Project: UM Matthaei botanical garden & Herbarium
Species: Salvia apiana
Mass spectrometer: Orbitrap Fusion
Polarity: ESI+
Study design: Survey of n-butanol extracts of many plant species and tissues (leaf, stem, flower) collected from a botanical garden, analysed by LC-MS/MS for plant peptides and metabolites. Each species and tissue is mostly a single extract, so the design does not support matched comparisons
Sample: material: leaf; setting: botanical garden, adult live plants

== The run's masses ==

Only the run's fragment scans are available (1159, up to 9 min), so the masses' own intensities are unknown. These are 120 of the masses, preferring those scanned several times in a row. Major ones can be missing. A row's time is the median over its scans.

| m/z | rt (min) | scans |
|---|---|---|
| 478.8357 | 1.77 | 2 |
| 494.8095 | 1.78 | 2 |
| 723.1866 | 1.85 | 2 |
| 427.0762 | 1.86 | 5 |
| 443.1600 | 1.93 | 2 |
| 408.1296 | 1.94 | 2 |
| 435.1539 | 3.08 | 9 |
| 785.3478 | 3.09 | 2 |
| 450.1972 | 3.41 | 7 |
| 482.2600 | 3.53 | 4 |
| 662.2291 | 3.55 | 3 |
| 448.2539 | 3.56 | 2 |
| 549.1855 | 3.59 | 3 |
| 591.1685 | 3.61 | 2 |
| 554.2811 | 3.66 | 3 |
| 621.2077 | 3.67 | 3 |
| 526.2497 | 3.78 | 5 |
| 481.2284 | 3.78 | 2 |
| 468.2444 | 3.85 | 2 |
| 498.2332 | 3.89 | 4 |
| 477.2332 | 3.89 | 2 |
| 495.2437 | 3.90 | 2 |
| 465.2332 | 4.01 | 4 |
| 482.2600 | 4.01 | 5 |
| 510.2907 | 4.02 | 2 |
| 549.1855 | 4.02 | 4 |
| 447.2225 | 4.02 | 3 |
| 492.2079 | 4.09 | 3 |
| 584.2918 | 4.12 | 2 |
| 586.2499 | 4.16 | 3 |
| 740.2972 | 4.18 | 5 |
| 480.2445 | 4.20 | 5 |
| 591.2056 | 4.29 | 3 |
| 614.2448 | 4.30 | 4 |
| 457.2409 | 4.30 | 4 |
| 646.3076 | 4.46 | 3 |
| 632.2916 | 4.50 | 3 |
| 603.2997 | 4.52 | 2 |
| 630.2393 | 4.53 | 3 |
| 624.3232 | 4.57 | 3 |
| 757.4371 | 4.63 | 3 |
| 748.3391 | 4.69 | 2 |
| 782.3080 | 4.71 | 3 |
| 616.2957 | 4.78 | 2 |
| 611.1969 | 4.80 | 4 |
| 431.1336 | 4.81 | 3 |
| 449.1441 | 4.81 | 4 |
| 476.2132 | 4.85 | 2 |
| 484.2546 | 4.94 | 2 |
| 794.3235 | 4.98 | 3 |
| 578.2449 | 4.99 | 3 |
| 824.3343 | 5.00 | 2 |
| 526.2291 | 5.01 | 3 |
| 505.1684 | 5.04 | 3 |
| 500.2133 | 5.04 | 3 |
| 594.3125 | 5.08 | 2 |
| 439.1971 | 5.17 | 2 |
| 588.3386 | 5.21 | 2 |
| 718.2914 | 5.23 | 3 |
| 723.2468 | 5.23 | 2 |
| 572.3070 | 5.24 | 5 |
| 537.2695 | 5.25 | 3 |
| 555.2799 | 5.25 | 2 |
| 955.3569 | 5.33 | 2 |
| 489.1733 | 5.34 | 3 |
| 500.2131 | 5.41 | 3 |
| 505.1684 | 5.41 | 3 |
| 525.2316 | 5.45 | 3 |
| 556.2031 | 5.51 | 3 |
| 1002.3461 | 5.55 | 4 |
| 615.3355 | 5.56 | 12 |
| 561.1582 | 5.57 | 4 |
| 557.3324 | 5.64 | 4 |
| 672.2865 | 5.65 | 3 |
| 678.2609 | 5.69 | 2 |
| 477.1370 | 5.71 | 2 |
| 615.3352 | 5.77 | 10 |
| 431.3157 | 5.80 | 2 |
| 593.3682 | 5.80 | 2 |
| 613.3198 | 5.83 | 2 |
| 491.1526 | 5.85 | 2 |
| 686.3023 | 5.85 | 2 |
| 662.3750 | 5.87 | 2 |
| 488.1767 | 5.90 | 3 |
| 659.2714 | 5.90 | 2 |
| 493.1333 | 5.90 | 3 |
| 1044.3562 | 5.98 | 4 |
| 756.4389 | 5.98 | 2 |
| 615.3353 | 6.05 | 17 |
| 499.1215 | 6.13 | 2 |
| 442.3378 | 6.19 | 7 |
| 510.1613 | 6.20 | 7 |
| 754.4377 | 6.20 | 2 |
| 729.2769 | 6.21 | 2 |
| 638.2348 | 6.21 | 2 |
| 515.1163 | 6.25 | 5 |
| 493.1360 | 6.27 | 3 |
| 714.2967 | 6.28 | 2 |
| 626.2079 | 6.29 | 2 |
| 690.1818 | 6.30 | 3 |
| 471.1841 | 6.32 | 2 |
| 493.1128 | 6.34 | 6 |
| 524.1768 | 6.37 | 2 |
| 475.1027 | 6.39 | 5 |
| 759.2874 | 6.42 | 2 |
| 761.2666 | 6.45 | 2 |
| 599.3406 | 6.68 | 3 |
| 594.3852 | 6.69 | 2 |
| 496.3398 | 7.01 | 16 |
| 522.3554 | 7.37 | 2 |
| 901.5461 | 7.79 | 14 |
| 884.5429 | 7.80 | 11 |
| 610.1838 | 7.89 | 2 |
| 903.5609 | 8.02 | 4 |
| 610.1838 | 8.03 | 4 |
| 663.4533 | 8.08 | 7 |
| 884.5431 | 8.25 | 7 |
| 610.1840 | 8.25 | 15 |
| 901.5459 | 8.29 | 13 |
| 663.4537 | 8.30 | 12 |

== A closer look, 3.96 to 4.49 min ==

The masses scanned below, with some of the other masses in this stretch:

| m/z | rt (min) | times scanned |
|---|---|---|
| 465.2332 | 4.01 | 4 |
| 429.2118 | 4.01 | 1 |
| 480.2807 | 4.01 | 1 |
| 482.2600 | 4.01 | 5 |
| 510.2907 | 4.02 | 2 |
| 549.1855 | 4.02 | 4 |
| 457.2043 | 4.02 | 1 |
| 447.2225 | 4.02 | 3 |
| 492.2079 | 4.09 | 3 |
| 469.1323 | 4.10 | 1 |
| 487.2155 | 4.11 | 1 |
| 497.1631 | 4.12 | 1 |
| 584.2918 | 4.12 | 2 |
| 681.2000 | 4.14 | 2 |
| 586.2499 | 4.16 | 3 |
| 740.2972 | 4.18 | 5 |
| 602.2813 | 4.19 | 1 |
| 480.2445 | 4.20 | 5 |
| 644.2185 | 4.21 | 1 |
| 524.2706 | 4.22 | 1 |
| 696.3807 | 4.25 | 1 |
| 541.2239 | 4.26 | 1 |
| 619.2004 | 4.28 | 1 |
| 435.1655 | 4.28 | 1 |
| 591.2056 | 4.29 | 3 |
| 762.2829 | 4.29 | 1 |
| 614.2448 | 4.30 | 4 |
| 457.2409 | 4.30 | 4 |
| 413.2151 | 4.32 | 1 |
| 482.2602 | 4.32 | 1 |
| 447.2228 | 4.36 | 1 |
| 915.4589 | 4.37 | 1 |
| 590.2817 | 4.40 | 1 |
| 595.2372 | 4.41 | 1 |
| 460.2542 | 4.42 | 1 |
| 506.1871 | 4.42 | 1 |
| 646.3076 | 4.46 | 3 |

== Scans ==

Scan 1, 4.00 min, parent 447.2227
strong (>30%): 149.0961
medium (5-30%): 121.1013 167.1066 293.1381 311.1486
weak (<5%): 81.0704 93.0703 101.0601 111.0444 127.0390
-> Ion formula C21H35O10+; adduct and structure open. Estimated probability 0.95. Class: Saccharolipids.
Fragment ions: 93.0703 C7H9+ | 101.0601 C5H9O2+ | 121.1013 C9H13+ | 149.0961 C10H13O+ | 167.1066 C10H15O2+ | 311.1486 C16H23O6+

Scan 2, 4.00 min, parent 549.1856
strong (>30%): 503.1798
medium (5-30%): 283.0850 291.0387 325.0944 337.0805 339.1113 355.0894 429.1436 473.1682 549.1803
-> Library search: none. Candidate ion formulas, none certain: C29H29N2O9+ 0.39. Mass differences fit CH2O2 to 503.1798.

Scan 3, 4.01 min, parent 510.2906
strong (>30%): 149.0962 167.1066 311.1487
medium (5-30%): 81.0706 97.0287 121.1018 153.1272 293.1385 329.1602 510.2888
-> Ion formula C23H44NO11+; adduct and structure open. A better scan would help confirm this. Estimated probability 0.97.
Fragment ions: 81.0706 C6H9+ | 97.0287 C5H5O2+ | 121.1018 C9H13+ | 149.0962 C10H13O+ | 153.1272 C10H17O+ | 167.1066 C10H15O2+ | 510.2888 C23H44NO11+ (precursor)

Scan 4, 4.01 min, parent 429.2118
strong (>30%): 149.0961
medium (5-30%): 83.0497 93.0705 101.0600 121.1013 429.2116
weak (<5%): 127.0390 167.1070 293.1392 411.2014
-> Ion formula probably C21H33O9+. Estimated probability 0.73.
Fragment ions: 83.0497 C5H7O+ | 93.0705 C7H9+ | 101.0600 C5H9O2+ | 121.1013 C9H13+ | 149.0961 C10H13O+ | 293.1392 C16H21O5+ | 411.2014 C21H31O8+ | 429.2116 C21H33O9+ (precursor)

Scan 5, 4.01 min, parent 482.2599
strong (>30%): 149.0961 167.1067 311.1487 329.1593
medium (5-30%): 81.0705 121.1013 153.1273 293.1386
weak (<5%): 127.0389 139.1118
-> C21H40NO11+; most likely C21H36O11 as [M+NH4]+. No structure assigned. A better scan would help confirm this. Estimated probability 0.85.
Fragment ions: 81.0705 C6H9+ | 121.1013 C9H13+ | 139.1118 C9H15O+ | 149.0961 C10H13O+ | 153.1273 C10H17O+ | 167.1067 C10H15O2+

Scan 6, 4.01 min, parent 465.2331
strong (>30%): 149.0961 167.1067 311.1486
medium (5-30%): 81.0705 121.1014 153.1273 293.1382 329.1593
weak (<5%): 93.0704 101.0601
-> Appears at about the same time as scan 5, and the two masses fit one molecule, C21H36O11, as [M+NH4]+ there and [M+H]+ here. So this ion is probably C21H37O11+.
Fragment ions: 81.0705 C6H9+ | 93.0704 C7H9+ | 101.0601 C5H9O2+ | 121.1014 C9H13+ | 149.0961 C10H13O+ | 153.1273 C10H17O+ | 167.1067 C10H15O2+ | 329.1593 C16H25O7+

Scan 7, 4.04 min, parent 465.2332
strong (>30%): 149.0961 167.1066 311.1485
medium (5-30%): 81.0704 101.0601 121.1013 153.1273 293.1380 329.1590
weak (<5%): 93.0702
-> Elutes with scan 5, and together they fit one molecule, C21H36O11, as [M+NH4]+ there and [M+H]+ here. The ion is then C21H37O11+.
Fragment ions: 81.0704 C6H9+ | 93.0702 C7H9+ | 101.0601 C5H9O2+ | 121.1013 C9H13+ | 149.0961 C10H13O+ | 153.1273 C10H17O+ | 167.1066 C10H15O2+ | 329.1590 C16H25O7+

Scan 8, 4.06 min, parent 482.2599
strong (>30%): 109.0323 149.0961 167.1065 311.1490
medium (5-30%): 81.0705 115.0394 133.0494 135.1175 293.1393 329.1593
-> C21H40NO11+; most likely C21H36O11 as [M+NH4]+. No structure assigned. A better scan would help confirm this. Estimated probability 0.89.
Fragment ions: 81.0705 C6H9+ | 115.0394 C5H7O3+ | 133.0494 C5H9O4+ | 135.1175 C10H15+ | 149.0961 C10H13O+ | 167.1065 C10H15O2+

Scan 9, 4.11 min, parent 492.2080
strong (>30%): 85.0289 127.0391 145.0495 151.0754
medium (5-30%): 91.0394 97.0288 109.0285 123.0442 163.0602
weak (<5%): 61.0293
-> [M+NH4]+ of C21H30O12; probably C=CCc1ccc(OC2OC(COC3OC(CO)C(O)C(O)C3O)C(O)C(O)C2O)c(O)c1 or a near isomer. Estimated probability 0.82. Class: Organooxygen compounds.
Fragment ions: 85.0289 C4H5O2+ | 91.0394 C3H7O3+ | 97.0288 C5H5O2+ | 109.0285 C6H5O2+ | 123.0442 C7H7O2+ | 127.0391 C6H7O3+ | 145.0495 C6H9O4+ | 151.0754 C9H11O2+ | 163.0602 C6H11O5+

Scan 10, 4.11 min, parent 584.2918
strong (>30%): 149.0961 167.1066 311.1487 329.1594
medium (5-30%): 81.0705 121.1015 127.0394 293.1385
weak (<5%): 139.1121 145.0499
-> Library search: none. Candidate ion formulas, none certain: C25H46NO14+ 0.86. Top candidate: [M+NH4]+ of C25H42O14. If C25H46NO14+: fragment formulas: 329.1594 C16H25O7+, 311.1487 C16H23O6+, 293.1385 C16H21O5+, 167.1066 C10H15O2+, 149.0961 C10H13O+, 145.0499 C6H9O4+, 139.1121 C9H15O+, 127.0394 C6H7O3+, 121.1015 C9H13+, 81.0705 C6H9+.

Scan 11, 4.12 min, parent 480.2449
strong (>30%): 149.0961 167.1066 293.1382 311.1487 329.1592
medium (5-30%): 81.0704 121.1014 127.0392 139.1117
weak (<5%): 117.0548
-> C21H38NO11+; most likely C21H34O11 as [M+NH4]+. No structure assigned. Estimated probability 0.99. Class: Saccharolipids.
Fragment ions: 81.0704 C6H9+ | 117.0548 C5H9O3+ | 121.1014 C9H13+ | 127.0392 C6H7O3+ | 139.1117 C9H15O+ | 149.0961 C10H13O+ | 167.1066 C10H15O2+ | 329.1592 C16H25O7+

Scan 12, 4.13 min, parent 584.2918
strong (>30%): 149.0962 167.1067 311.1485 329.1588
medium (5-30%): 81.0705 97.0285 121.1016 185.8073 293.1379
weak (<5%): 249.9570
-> Ion formula probably C25H46NO14+. This ion alone may not settle the call. Estimated probability 0.57.
Fragment ions: 81.0705 C6H9+ | 97.0285 C5H5O2+ | 121.1016 C9H13+ | 149.0962 C10H13O+ | 167.1067 C10H15O2+ | 293.1379 C16H21O5+ | 311.1485 C16H23O6+ | 329.1588 C16H25O7+

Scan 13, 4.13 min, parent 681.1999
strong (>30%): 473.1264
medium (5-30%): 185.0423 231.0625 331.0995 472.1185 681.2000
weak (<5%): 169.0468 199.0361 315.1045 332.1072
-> C29H38NaO17+; most likely C29H38O17 as [M+Na]+. No structure assigned. Estimated probability 0.97.
Fragment ions: 169.0468 C6H10NaO4+ | 185.0423 C6H10NaO5+ | 231.0625 C11H12NaO4+ | 315.1045 C12H20NaO8+ | 331.0995 C12H20NaO9+ | 472.1185 C18H25NaO13+• | 473.1264 C18H26NaO13+ | 681.2000 C29H38NaO17+ (precursor)

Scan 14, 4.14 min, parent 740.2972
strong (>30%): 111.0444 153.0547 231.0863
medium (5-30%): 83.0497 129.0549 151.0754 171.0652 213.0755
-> C31H50NO19+; most likely C31H46O19 as [M+NH4]+. No structure assigned. A better scan would help confirm this. Estimated probability 0.87.
Fragment ions: 83.0497 C5H7O+ | 111.0444 C6H7O2+ | 129.0549 C6H9O3+ | 151.0754 C9H11O2+ | 153.0547 C8H9O3+ | 171.0652 C8H11O4+ | 213.0755 C10H13O5+ | 231.0863 C10H15O6+

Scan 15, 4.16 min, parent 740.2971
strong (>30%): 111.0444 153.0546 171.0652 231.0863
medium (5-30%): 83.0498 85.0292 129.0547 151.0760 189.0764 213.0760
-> C31H50NO19+; most likely C31H46O19 as [M+NH4]+. No structure assigned. A better scan would help confirm this. Estimated probability 0.89.
Fragment ions: 83.0498 C5H7O+ | 85.0292 C4H5O2+ | 111.0444 C6H7O2+ | 129.0547 C6H9O3+ | 151.0760 C9H11O2+ | 153.0546 C8H9O3+ | 171.0652 C8H11O4+ | 189.0764 C8H13O5+ | 213.0760 C10H13O5+ | 231.0863 C10H15O6+

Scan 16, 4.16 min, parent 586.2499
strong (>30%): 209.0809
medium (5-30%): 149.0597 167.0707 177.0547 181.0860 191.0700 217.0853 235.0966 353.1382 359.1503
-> [M+NH4]+ of C27H36O13; a weak lead is Citrusin B, COc1cc(C(O)C(CO)Oc2c(OC)cc(C=CCO)cc2OC)ccc1OC1OC(CO)C(O)C(O)C1O or something close to it. Estimated probability 0.52.
Possible structures for C27H36O13 [M+NH4]+ (probability): Citrusin B, COc1cc(C(O)C(CO)Oc2c(OC)cc(C=CCO)cc2OC)ccc1OC1OC(CO)C(O)C(O)C1O 0.30 | Guaiacylglycerol beta-sinapyl ether 7-O-glucoside, COc1cc(C(OC2OC(CO)C(O)C(O)C2O)C(CO)Oc2c(OC)cc(C=CCO)cc2OC)ccc1O 0.11 | COc1cc(C(O)C(CO)Oc2c(OC)cc(C=CCOC3OC(CO)C(O)C(O)C3O)cc2OC)ccc1O 0.03 | not listed 0.56
Fragment ions: 149.0597 C9H9O2+ | 167.0707 C9H11O3+ | 177.0547 C10H9O3+ | 181.0860 C10H13O3+ | 191.0700 C11H11O3+ | 209.0809 C11H13O4+ | 217.0853 C13H13O3+ | 235.0966 C13H15O4+ | 359.1503 C20H23O6+

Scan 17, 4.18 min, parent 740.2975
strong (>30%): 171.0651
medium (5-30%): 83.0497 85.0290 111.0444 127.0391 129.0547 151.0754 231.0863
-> C31H50NO19+; most likely C31H46O19 as [M+NH4]+. No structure assigned. Estimated probability 0.95. Class: Organooxygen compounds.
Fragment ions: 83.0497 C5H7O+ | 85.0290 C4H5O2+ | 111.0444 C6H7O2+ | 127.0391 C6H7O3+ | 129.0547 C6H9O3+ | 151.0754 C9H11O2+ | 171.0651 C8H11O4+ | 231.0863 C10H15O6+

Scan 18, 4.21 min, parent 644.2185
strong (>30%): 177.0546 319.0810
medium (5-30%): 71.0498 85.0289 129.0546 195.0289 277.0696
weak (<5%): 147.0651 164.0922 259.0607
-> C28H38NO16+; most likely C28H34O16 as [M+NH4]+. No structure assigned. Estimated probability 0.99. Class: Flavonoids.
Fragment ions: 71.0498 C4H7O+ | 85.0289 C4H5O2+ | 129.0546 C6H9O3+ | 147.0651 C6H11O4+ | 177.0546 C10H9O3+ | 195.0289 C9H7O5+ | 259.0607 C14H11O5+ | 277.0696 C14H13O6+ | 319.0810 C16H15O7+

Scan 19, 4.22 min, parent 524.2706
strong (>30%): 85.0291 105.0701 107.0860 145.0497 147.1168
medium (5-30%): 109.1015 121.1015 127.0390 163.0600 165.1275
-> Ion formula probably C23H42NO12+. Estimated probability 0.68.
Fragment ions: 85.0291 C4H5O2+ | 105.0701 C8H9+ | 107.0860 C8H11+ | 109.1015 C8H13+ | 121.1015 C9H13+ | 127.0390 C6H7O3+ | 145.0497 C6H9O4+ | 147.1168 C11H15+ | 163.0600 C6H11O5+ | 165.1275 C11H17O+

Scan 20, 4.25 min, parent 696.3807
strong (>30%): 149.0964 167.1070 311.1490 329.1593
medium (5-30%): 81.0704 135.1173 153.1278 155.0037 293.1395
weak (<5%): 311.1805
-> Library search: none. Candidate ion formulas, none certain: C32H58NO15+ 0.83. Top candidate: [M+NH4]+ of C32H54O15. If C32H58NO15+: assigned ions: 329.1593 C16H25O7+, 311.1805 C24H23+, 311.1490 C16H23O6+, 293.1395 C16H21O5+, 167.1070 C10H15O2+, 153.1278 C10H17O+, 149.0964 C10H13O+, 135.1173 C10H15+, 81.0704 C6H9+.

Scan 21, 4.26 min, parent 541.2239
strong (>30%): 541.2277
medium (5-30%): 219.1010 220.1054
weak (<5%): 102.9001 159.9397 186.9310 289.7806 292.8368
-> Ion formula C24H38NaO12+; adduct and structure open. A better scan would help confirm this.

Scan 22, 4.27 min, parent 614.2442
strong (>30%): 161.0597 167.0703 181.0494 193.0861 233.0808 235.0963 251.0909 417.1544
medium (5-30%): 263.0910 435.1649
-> [M+NH4]+ of C28H36O14; a weak lead is COc1cc(C(=O)C2COC(c3cc(OC)c(OC4OC(CO)C(O)C(O)C4O)c(OC)c3)C2CO)cc(OC)c1O or something close to it. Estimated probability 0.51. Class: Lignan glycosides.
Fragment ions: 161.0597 C10H9O2+ | 167.0703 C9H11O3+ | 181.0494 C9H9O4+ | 193.0861 C11H13O3+ | 233.0808 C13H13O4+ | 235.0963 C13H15O4+ | 251.0909 C13H15O5+ | 263.0910 C14H15O5+ | 417.1544 C22H25O8+ | 435.1649 C22H27O9+

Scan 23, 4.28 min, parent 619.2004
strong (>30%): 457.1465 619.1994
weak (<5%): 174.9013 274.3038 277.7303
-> Elutes with scan 22, and together they fit one molecule, C28H36O14, as [M+NH4]+ there and [M+Na]+ here. So this ion is probably C28H36NaO14+.
Fragment ions: 457.1465 C22H26NaO9+ | 619.1994 C28H36NaO14+ (precursor)

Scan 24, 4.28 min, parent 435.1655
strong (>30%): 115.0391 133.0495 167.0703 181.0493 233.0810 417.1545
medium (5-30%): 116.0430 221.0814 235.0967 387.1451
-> Tentatively Ciwujiatone, COc1cc(C(=O)C2COC(c3cc(OC)c(O)c(OC)c3)C2CO)cc(OC)c1O (C22H26O9, [M+H]+). Estimated probability 0.55. Class: Furanoid lignans.
Possible structures for C22H26O9 [M+H]+ (probability): Ciwujiatone, COc1cc(C(=O)C2COC(c3cc(OC)c(O)c(OC)c3)C2CO)cc(OC)c1O 0.55 | not listed 0.45
Fragment ions: 115.0391 C5H7O3+ | 133.0495 C5H9O4+ | 167.0703 C9H11O3+ | 181.0493 C9H9O4+ | 221.0814 C12H13O4+ | 233.0810 C13H13O4+ | 235.0967 C13H15O4+ | 387.1451 C21H23O7+ | 417.1545 C22H25O8+

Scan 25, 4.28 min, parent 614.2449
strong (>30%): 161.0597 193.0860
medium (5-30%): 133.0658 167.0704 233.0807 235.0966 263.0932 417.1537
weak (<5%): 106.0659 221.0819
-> C28H40NO14+; most likely C28H36O14 as [M+NH4]+. No structure assigned. Estimated probability 0.99. Class: Lignan glycosides.
Possible structures for C28H36O14 [M+NH4]+ (probability): COc1cc(C2OCC3C(c4cc(OC)c(OC5OC(CO)C(O)C(O)C5O)c(OC)c4)OCC23O)cc(OC)c1O (in silico) 0.09 | COc1cc(C2OCC3(O)C(c4cc(OC)c(OC5OC(CO)C(O)C(O)C5O)c(OC)c4)OCC23)cc(OC)c1O (in silico) 0.07 | not listed 0.84
Fragment ions: 133.0658 C9H9O+ | 161.0597 C10H9O2+ | 167.0704 C9H11O3+ | 193.0860 C11H13O3+ | 233.0807 C13H13O4+ | 235.0966 C13H15O4+ | 417.1537 C22H25O8+

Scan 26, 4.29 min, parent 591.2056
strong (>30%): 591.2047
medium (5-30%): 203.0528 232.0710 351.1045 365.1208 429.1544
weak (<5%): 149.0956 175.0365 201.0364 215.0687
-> Ion formula C27H36NaO13+; adduct and structure open. A better scan would help confirm this. Estimated probability 0.94.
Fragment ions: 149.0956 C10H13O+ | 175.0365 C8H8NaO3+ | 201.0364 C6H10NaO6+ | 203.0528 C6H12NaO6+ | 215.0687 C11H12NaO3+ | 232.0710 C11H13NaO4+• | 351.1045 C15H20NaO8+ | 365.1208 C16H22NaO8+ | 591.2047 C27H36NaO13+ (precursor)

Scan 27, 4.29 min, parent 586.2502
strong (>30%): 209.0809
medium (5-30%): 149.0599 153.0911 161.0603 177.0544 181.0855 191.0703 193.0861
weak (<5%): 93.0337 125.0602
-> [M+NH4]+ of C27H36O13; a weak lead is Citrusin B, COc1cc(C(O)C(CO)Oc2c(OC)cc(C=CCO)cc2OC)ccc1OC1OC(CO)C(O)C(O)C1O or something close to it. Estimated probability 0.52.
Possible structures for C27H36O13 [M+NH4]+ (probability): Citrusin B, COc1cc(C(O)C(CO)Oc2c(OC)cc(C=CCO)cc2OC)ccc1OC1OC(CO)C(O)C(O)C1O 0.30 | Guaiacylglycerol beta-sinapyl ether 7-O-glucoside, COc1cc(C(OC2OC(CO)C(O)C(O)C2O)C(CO)Oc2c(OC)cc(C=CCO)cc2OC)ccc1O 0.11 | COc1cc(C(O)C(CO)Oc2c(OC)cc(C=CCOC3OC(CO)C(O)C(O)C3O)cc2OC)ccc1O 0.03 | not listed 0.56
Fragment ions: 93.0337 C6H5O+ | 149.0599 C9H9O2+ | 153.0911 C9H13O2+ | 161.0603 C10H9O2+ | 177.0544 C10H9O3+ | 181.0855 C10H13O3+ | 191.0703 C11H11O3+ | 193.0861 C11H13O3+ | 209.0809 C11H13O4+

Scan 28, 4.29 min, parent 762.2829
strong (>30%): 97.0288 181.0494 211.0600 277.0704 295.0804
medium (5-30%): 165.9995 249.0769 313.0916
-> C33H48NO19+; most likely C33H44O19 as [M+NH4]+. No structure assigned. Estimated probability 0.84. Class: Tannins.
Fragment ions: 97.0288 C5H5O2+ | 181.0494 C9H9O4+ | 211.0600 C10H11O5+ | 249.0769 C13H13O5+ | 277.0704 C14H13O6+ | 295.0804 C14H15O7+ | 313.0916 C14H17O8+

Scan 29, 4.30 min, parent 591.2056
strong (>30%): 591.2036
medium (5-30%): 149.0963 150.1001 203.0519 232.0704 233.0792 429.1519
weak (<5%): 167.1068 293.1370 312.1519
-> Ion formula probably C27H36NaO13+. Estimated probability 0.79.
Fragment ions: 149.0963 C10H13O+ | 167.1068 C10H15O2+ | 203.0519 C6H12NaO6+ | 232.0704 C11H13NaO4+• | 233.0792 C11H14NaO4+ | 312.1519 C23H20O+• | 429.1519 C21H26NaO8+ | 591.2036 C27H36NaO13+ (precursor)

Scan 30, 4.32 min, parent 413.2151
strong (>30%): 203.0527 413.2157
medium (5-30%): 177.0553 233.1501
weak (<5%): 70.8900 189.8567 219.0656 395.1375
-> Ion formula probably C19H34NaO8+. Estimated probability 0.73.
Fragment ions: 177.0553 C10H9O3+ | 203.0527 C6H12NaO6+ | 233.1501 C13H22NaO2+ | 413.2157 C19H34NaO8+ (precursor)

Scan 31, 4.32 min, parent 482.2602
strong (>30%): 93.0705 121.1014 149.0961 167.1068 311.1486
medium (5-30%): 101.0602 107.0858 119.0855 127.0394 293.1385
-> C21H40NO11+; most likely C21H36O11 as [M+NH4]+. No structure assigned. A better scan would help confirm this. Estimated probability 0.90.
Fragment ions: 93.0705 C7H9+ | 101.0602 C5H9O2+ | 107.0858 C8H11+ | 119.0855 C9H11+ | 121.1014 C9H13+ | 127.0394 C6H7O3+ | 149.0961 C10H13O+ | 167.1068 C10H15O2+

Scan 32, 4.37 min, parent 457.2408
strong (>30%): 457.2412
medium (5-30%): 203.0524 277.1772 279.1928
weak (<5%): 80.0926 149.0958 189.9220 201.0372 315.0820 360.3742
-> C21H38NaO9+; most likely C21H38O9 as [M+Na]+. No structure assigned. Estimated probability 0.97.
Fragment ions: 149.0958 C10H13O+ | 201.0372 C6H10NaO6+ | 203.0524 C6H12NaO6+ | 277.1772 C15H26NaO3+ | 279.1928 C15H28NaO3+ | 457.2412 C21H38NaO9+ (precursor)

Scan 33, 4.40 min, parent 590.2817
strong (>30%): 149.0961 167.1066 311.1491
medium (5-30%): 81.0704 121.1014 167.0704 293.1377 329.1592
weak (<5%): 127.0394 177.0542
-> C27H44NO13+; most likely C27H40O13 as [M+NH4]+. No structure assigned. Estimated probability 0.78.
Possible structures for C27H40O13 [M+NH4]+ (probability): C=CC(C)(O)CCC=C(C)C(=O)OCC1OC(OCC(O)C(O)c2cc(OC)c(O)c(OC)c2)C(O)C(O)C1O 0.08 | COC(=O)C1=COC(OC2OC(CO)C(O)C(O)C2O)C2C(C)CC(OC(=O)C(C)=CCCC(C)=CCO)C12O 0.05 | not listed 0.87
Fragment ions: 81.0704 C6H9+ | 121.1014 C9H13+ | 149.0961 C10H13O+ | 167.0704 C9H11O3+ | 167.1066 C10H15O2+ | 177.0542 C10H9O3+ | 293.1377 C16H21O5+ | 311.1491 C16H23O6+ | 329.1592 C16H25O7+

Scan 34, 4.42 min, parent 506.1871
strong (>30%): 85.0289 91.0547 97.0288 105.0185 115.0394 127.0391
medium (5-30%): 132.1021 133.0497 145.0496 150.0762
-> Ion formula C21H32NO13+; adduct and structure open. Estimated probability 0.99.
Fragment ions: 85.0289 C4H5O2+ | 91.0547 C7H7+ | 97.0288 C5H5O2+ | 105.0185 C3H5O4+ | 115.0394 C5H7O3+ | 127.0391 C6H7O3+ | 133.0497 C5H9O4+ | 145.0496 C6H9O4+ | 150.0762 C5H12NO4+

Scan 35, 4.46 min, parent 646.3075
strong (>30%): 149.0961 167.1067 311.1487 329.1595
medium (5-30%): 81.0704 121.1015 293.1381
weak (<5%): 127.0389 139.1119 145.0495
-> C30H48NO14+; most likely C30H44O14 as [M+NH4]+. No structure assigned. Estimated probability 0.96. Class: Saccharolipids.
Fragment ions: 81.0704 C6H9+ | 121.1015 C9H13+ | 149.0961 C10H13O+ | 167.1067 C10H15O2+ | 293.1381 C16H21O5+ | 311.1487 C16H23O6+ | 329.1595 C16H25O7+

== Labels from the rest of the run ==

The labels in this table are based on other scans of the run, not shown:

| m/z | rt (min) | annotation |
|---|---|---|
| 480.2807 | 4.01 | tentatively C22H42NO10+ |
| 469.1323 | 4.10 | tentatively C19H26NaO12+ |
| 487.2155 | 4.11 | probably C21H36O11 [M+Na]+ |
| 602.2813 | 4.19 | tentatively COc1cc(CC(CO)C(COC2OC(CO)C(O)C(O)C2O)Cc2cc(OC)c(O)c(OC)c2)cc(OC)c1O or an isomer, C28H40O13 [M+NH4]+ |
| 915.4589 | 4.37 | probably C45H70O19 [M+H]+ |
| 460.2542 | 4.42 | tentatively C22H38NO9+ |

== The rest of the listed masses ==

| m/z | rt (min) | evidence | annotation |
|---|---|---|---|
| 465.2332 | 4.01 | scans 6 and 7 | probably C21H36O11 [M+H]+ |
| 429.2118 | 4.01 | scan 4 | tentatively C21H33O9+ |
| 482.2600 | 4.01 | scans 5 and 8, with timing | probably [M+NH4]+ of the molecule that gives 465.2332 (C21H36O11) |
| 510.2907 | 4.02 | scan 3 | probably C23H44NO11+ |
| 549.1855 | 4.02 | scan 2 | unlabelled |
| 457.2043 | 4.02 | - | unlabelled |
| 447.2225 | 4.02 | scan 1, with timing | probably [M+H-H2O]+ of the molecule that gives 465.2332 (C21H36O11) |
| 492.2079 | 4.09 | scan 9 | likely C=CCc1ccc(OC2OC(COC3OC(CO)C(O)C(O)C3O)C(O)C(O)C2O)c(O)c1 or an isomer, C21H30O12 [M+NH4]+ |
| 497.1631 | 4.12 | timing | probably [M+Na]+ of the molecule that gives 492.2079 (C21H30O12) |
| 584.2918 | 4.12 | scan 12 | tentatively C25H46NO14+ |
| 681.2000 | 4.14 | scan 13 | probably C29H38O17 [M+Na]+ |
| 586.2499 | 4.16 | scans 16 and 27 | tentatively Citrusin B or an isomer, C27H36O13 [M+NH4]+ |
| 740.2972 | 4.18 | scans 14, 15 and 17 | probably C31H46O19 [M+NH4]+ |
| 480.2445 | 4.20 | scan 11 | probably C21H34O11 [M+NH4]+ |
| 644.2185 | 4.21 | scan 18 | probably C28H34O16 [M+NH4]+ |
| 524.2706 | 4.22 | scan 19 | tentatively C23H42NO12+ |
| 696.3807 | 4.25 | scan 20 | unlabelled |
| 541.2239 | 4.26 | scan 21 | probably C24H38NaO12+ |
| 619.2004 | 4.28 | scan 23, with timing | probably [M+Na]+ of the molecule that gives 614.2448 (C28H36O14) |
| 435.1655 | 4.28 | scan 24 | tentatively Ciwujiatone, C22H26O9 [M+H]+ |
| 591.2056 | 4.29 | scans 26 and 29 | probably C27H36NaO13+ |
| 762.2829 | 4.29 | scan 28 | probably C33H44O19 [M+NH4]+ |
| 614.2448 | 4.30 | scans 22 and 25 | tentatively COc1cc(C(=O)C2COC(c3cc(OC)c(OC4OC(CO)C(O)C(O)C4O)c(OC)c3)C2CO)cc(OC)c1O or an isomer, C28H36O14 [M+NH4]+ |
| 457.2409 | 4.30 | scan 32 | probably C21H38O9 [M+Na]+ |
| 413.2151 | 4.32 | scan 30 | tentatively C19H34NaO8+ |
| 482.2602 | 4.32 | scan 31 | probably C21H36O11 [M+NH4]+ |
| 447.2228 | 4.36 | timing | probably [M+H-H2O]+ of the molecule that gives 482.2602 (C21H36O11) |
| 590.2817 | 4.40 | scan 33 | probably C27H40O13 [M+NH4]+ |
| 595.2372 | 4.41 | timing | probably [M+Na]+ of the molecule that gives 590.2817 (C27H40O13) |
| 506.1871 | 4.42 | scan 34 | C21H32NO13+ |
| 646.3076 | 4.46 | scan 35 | probably C30H44O14 [M+NH4]+ |

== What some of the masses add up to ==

- At 4.01 min, 3 masses probably come from one molecule, C21H36O11: 465.2332 [M+H]+, 482.2600 [M+NH4]+ and 447.2225 [M+H-H2O]+.
- At 4.09 min, 2 masses probably come from one molecule, likely C=CCc1ccc(OC2OC(COC3OC(CO)C(O)C(O)C3O)C(O)C(O)C2O)c(O)c1 or an isomer (C21H30O12): 492.2079 [M+NH4]+ and 497.1631 [M+Na]+.
- At 4.30 min, 2 masses probably come from one molecule, tentatively COc1cc(C(=O)C2COC(c3cc(OC)c(OC4OC(CO)C(O)C(O)C4O)c(OC)c3)C2CO)cc(OC)c1O or an isomer (C28H36O14): 614.2448 [M+NH4]+ and 619.2004 [M+Na]+.
- At 4.32 min, 2 masses probably come from one molecule, C21H36O11: 482.2602 [M+NH4]+ and 447.2228 [M+H-H2O]+.
- At 4.40 min, 2 masses probably come from one molecule, C27H40O13: 590.2817 [M+NH4]+ and 595.2372 [M+Na]+.